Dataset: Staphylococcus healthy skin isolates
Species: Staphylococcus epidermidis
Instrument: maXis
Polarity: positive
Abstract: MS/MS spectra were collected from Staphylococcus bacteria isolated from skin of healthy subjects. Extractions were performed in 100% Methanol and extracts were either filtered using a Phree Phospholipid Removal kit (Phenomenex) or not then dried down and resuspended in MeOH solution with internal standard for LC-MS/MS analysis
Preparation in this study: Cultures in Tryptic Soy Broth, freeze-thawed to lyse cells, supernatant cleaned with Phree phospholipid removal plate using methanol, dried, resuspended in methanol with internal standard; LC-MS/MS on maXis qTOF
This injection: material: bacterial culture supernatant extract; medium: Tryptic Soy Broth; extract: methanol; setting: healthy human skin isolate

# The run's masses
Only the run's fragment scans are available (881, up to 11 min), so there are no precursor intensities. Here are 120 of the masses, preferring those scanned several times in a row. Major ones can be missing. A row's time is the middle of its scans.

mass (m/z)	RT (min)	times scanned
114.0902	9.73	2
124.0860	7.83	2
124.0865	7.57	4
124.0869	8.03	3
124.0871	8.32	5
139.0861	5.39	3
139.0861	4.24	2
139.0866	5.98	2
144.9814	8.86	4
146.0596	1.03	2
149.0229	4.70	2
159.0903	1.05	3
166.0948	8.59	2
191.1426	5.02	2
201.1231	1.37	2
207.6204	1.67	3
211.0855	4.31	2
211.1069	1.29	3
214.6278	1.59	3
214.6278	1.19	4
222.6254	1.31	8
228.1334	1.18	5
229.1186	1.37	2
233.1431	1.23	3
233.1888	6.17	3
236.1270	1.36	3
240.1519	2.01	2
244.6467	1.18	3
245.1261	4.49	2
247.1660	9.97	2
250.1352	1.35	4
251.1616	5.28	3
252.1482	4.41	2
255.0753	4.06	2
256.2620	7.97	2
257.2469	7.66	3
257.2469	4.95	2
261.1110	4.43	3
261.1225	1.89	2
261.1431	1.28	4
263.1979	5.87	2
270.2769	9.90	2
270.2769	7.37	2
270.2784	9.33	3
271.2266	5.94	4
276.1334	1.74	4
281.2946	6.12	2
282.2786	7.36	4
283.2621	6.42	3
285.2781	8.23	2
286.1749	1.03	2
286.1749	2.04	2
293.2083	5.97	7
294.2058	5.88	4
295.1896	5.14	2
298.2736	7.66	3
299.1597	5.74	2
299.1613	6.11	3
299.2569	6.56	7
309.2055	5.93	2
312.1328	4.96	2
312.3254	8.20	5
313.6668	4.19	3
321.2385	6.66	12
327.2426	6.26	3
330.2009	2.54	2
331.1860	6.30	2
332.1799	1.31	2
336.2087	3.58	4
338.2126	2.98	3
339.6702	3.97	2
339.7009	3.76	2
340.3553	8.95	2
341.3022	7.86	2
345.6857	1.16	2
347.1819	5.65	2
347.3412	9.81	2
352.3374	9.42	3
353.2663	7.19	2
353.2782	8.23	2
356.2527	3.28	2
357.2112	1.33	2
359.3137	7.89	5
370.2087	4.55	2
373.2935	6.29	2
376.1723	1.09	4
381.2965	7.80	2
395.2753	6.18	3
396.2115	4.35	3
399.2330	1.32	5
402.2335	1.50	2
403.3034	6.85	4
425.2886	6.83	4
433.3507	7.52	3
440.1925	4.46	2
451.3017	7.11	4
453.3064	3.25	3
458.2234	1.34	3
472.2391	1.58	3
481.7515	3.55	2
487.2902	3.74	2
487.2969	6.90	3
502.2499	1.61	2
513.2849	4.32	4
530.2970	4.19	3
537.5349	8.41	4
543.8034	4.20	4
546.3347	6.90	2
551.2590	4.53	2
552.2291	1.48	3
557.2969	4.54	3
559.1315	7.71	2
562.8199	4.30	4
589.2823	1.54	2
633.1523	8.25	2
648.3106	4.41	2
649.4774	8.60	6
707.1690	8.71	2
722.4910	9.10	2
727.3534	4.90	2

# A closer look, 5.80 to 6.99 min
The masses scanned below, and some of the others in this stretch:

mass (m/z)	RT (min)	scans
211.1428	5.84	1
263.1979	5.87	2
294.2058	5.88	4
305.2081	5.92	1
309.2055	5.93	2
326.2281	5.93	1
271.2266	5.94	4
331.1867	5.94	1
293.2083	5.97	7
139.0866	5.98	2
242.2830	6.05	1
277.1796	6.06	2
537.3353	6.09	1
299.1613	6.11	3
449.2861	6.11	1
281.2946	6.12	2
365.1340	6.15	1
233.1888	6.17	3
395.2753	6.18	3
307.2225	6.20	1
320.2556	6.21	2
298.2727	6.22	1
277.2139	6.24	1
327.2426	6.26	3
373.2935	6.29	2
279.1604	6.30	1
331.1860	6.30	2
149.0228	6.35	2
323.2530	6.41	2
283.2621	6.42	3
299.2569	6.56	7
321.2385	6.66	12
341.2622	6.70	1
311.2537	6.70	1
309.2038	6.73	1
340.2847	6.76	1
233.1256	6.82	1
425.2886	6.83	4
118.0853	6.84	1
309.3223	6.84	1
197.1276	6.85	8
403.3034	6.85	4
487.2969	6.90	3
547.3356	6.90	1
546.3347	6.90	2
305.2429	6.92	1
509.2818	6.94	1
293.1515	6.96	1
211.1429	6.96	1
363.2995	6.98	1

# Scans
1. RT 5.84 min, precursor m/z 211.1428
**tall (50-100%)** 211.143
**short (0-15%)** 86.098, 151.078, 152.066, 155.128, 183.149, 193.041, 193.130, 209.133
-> Losses from the precursor: CO to 183.149. Tentatively Cyclo(proline-leucine), CC(C)CC1NC(=O)C2CCCN2C1=O or a related isomer (C11H18N2O2, [M+H]+).

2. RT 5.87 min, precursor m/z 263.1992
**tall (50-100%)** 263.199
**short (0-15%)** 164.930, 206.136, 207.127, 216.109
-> Composition C15H28NaO2+; not identified further. Another ion of the same compound would help confirm this.

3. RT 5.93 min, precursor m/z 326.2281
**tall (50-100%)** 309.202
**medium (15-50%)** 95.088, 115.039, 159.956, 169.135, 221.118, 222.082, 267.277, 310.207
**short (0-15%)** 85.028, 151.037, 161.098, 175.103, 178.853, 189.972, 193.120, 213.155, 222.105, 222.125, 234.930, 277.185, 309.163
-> Losses from the precursor: NH3 to 309.202. Ion formula probably C18H32NO4+. A better scan would help confirm this. Much of the strong signal is not assigned to this ion.

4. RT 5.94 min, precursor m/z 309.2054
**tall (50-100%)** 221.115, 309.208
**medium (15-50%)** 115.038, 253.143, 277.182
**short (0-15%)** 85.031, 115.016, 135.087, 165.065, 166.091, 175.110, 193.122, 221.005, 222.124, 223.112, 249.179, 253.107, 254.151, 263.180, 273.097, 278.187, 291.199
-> Losses from the precursor: C4H8 to 253.143. Likely formula C18H28O4 ([M+H]+, ion C18H29O4+).

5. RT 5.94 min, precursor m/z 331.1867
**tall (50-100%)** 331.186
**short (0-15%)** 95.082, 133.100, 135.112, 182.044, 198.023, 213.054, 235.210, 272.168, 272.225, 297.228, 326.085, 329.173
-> Elutes with scan 4, and together they fit one molecule, C18H28O4, as [M+H]+ there and [M+Na]+ here. So this ion is probably C18H28NaO4+.

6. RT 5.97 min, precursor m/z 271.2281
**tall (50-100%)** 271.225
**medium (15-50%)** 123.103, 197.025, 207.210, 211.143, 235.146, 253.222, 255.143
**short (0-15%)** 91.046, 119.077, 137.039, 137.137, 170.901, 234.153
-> Ion formula probably C16H31O3+. A better scan would help confirm this.

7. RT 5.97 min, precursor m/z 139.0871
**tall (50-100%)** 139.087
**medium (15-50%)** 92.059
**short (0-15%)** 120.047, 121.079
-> Composition C7H11N2O+; not identified further. A better scan would help confirm this.

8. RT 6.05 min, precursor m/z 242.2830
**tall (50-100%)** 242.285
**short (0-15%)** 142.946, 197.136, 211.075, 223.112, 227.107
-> Ion formula probably C16H36N+.

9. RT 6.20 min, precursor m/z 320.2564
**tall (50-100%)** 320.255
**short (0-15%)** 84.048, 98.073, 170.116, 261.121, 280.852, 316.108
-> Ion formula probably C18H35NNaO2+. Another ion of the same compound would help confirm this.

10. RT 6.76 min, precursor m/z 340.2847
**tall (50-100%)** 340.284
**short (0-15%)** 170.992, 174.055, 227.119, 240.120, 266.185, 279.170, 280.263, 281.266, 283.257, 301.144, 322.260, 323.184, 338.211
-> Losses from the precursor: C2H4O2 to 280.263. Ion formula probably C20H38NO3+. Another ion of the same compound would help confirm this.

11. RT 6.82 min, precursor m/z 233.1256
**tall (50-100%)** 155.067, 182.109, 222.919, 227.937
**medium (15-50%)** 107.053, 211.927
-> Composition C11H18N2NaO2+; not identified further. Another ion of the same compound would help confirm this. Much of the strong signal is not assigned to this ion.

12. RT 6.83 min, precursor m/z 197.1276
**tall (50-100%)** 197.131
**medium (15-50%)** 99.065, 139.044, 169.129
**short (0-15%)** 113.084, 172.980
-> Ion formula probably C10H17N2O2+.

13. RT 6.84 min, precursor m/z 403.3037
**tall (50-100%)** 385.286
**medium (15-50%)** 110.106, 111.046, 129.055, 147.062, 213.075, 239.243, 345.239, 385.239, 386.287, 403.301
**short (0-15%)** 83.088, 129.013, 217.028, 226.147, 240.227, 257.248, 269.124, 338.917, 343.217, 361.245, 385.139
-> Losses from the precursor: C6H10O4 to 257.248. Ion formula probably C22H43O6+. Much of the strong signal is not assigned to this ion.

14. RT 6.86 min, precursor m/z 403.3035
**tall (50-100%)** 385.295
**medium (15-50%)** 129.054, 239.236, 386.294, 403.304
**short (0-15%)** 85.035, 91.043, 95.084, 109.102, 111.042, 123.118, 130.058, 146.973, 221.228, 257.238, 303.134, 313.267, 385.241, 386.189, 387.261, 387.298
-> Composition C22H43O6+; not identified further. Likely class: Fatty Acyls.
Structure candidates for C22H44O7 [M+H-H2O]+, most likely first: CCCCCCCCCCCCCCCC(=O)OC(C(O)CO)C(O)C(O)CO 13% | CCCCCCCCCCCCCCCC(=O)OC(CO)C(O)C(O)C(O)CO 10% | 2,3,4,5,6-pentahydroxyhexyl hexadecanoate, CCCCCCCCCCCCCCCC(=O)OCC(O)C(O)C(O)C(O)CO 5% | not listed 72%

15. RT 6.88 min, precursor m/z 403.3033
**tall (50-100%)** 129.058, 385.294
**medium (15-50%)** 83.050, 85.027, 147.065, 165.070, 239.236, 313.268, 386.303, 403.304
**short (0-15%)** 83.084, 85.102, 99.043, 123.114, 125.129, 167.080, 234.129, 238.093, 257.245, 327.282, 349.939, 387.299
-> Losses from the precursor: H2O to 385.294, C6H10O4 to 257.245. Likely formula C22H42O6 ([M+H]+, ion C22H43O6+).

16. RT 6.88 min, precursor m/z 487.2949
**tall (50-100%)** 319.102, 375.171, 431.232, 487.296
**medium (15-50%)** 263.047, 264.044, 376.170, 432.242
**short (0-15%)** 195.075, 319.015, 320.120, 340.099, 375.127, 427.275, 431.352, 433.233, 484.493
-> Losses from the precursor: C4H8 to 431.232. Tentatively CC(C)(C)c1cc2c(c(C(C)(C)C)c1)OP(=O)(O)Oc1c(cc(C(C)(C)C)cc1C(C)(C)C)C2 (C29H43O4P, [M+H]+). Likely class: Organic phosphoric acids and derivatives.
Structure candidates for C29H43O4P [M+H]+, most likely first: CC(C)(C)c1cc2c(c(C(C)(C)C)c1)OP(=O)(O)Oc1c(cc(C(C)(C)C)cc1C(C)(C)C)C2 53% | COP1(=O)Oc2c(cc(C(C)(C)C)cc2C(C)(C)C)-c2cc(C(C)(C)C)cc(C(C)(C)C)c2O1 3% | CC(C)(C)c1cc(C(C)(C)C)c2cc1Cc1cc(c(C(C)(C)C)cc1C(C)(C)C)OP(=O)(O)O2 3% | not listed 41%

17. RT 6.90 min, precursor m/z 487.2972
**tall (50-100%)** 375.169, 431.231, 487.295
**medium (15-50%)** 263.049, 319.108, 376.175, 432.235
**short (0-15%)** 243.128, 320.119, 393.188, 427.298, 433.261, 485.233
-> Tentatively CC(C)(C)c1cc2c(c(C(C)(C)C)c1)OP(=O)(O)Oc1c(cc(C(C)(C)C)cc1C(C)(C)C)C2 (C29H43O4P, [M+H]+). Likely class: Organic phosphoric acids and derivatives.
Structure candidates for C29H43O4P [M+H]+, most likely first: CC(C)(C)c1cc2c(c(C(C)(C)C)c1)OP(=O)(O)Oc1c(cc(C(C)(C)C)cc1C(C)(C)C)C2 55% | COP1(=O)Oc2c(cc(C(C)(C)C)cc2C(C)(C)C)-c2cc(C(C)(C)C)cc(C(C)(C)C)c2O1 3% | CC(C)(C)c1cc(C(C)(C)C)c2cc1Cc1cc(c(C(C)(C)C)cc1C(C)(C)C)OP(=O)(O)O2 3% | not listed 39%

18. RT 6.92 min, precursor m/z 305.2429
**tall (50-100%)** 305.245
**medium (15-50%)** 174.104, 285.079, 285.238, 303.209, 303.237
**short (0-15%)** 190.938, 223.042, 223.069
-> Ion formula probably C20H33O2+. A better scan would help confirm this.

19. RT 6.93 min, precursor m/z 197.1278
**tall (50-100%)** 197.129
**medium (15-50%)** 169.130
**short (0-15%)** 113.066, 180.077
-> Ion formula probably C10H17N2O2+.

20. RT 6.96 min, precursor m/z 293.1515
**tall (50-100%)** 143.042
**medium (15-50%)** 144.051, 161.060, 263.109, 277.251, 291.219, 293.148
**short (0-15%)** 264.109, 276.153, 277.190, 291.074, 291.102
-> Composition C18H22NaO2+; not identified further. Another ion of the same compound would help confirm this. Much of the strong signal is not assigned to this ion.

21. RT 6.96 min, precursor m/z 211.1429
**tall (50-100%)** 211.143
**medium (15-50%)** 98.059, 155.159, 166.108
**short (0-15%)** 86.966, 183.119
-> Ion formula probably C11H19N2O2+.

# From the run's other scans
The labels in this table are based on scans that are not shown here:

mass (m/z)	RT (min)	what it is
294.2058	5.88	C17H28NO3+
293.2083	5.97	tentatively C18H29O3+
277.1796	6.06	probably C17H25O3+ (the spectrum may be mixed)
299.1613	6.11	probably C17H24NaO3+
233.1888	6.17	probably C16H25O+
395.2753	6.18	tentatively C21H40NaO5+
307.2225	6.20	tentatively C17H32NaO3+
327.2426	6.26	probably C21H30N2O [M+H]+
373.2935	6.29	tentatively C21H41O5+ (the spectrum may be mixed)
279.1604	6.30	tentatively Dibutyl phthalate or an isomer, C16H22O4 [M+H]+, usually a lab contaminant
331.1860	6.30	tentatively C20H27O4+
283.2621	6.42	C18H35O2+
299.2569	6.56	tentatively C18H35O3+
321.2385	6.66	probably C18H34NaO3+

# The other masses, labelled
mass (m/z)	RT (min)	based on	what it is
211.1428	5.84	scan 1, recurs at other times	tentatively Cyclo(proline-leucine) or an isomer, C11H18N2O2 [M+H]+ (perhaps background, or a peak's tail)
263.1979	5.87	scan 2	probably C15H28NaO2+
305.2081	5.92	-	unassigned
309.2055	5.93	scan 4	probably C18H28O4 [M+H]+
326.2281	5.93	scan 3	tentatively C18H32NO4+ (the spectrum may be mixed)
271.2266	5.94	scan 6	tentatively C16H31O3+
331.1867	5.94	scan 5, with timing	probably [M+Na]+ of the molecule that gives 309.2055 (C18H28O4)
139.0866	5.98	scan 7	probably C7H11N2O+
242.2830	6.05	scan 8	tentatively C16H36N+
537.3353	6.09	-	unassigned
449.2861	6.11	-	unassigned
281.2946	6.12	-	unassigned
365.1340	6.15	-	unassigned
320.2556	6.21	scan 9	tentatively C18H35NNaO2+
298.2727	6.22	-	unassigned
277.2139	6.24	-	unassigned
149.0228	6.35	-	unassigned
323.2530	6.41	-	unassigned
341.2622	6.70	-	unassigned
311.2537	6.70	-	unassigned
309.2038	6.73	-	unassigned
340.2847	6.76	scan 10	tentatively C20H38NO3+
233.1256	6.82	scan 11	probably C11H18N2NaO2+ (the spectrum may be mixed)
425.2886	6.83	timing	probably [M+Na]+ of the molecule that gives 403.3034 (C22H42O6)
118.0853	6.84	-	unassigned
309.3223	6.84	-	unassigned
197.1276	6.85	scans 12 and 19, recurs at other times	tentatively C10H17N2O2+ (perhaps background, or a peak's tail)
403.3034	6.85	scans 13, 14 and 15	probably C22H42O6 [M+H]+
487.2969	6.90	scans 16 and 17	tentatively CC(C)(C)c1cc2c(c(C(C)(C)C)c1)OP(=O)(O)Oc1c(cc(C(C)(C)C)cc1C(C)(C)C)C2, C29H43O4P [M+H]+, usually a lab contaminant
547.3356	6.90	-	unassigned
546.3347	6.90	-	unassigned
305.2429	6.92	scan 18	tentatively C20H33O2+
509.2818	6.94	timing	probably [M+Na]+ of the molecule that gives 487.2969 (C29H43O4P), usually a lab contaminant
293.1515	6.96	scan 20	probably C18H22NaO2+ (the spectrum may be mixed)
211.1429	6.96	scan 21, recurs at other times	tentatively C11H19N2O2+ (perhaps background, or a peak's tail)
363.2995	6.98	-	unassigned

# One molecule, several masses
- At 5.93 min, 2 masses probably come from one molecule, C18H28O4: 309.2055 [M+H]+ and 331.1867 [M+Na]+.
- At 6.85 min, 2 masses probably come from one molecule, C22H42O6: 403.3034 [M+H]+ and 425.2886 [M+Na]+.
- At 6.90 min, 2 masses probably come from one molecule, tentatively CC(C)(C)c1cc2c(c(C(C)(C)C)c1)OP(=O)(O)Oc1c(cc(C(C)(C)C)cc1C(C)(C)C)C2 (C29H43O4P), usually a lab contaminant: 487.2969 [M+H]+ and 509.2818 [M+Na]+.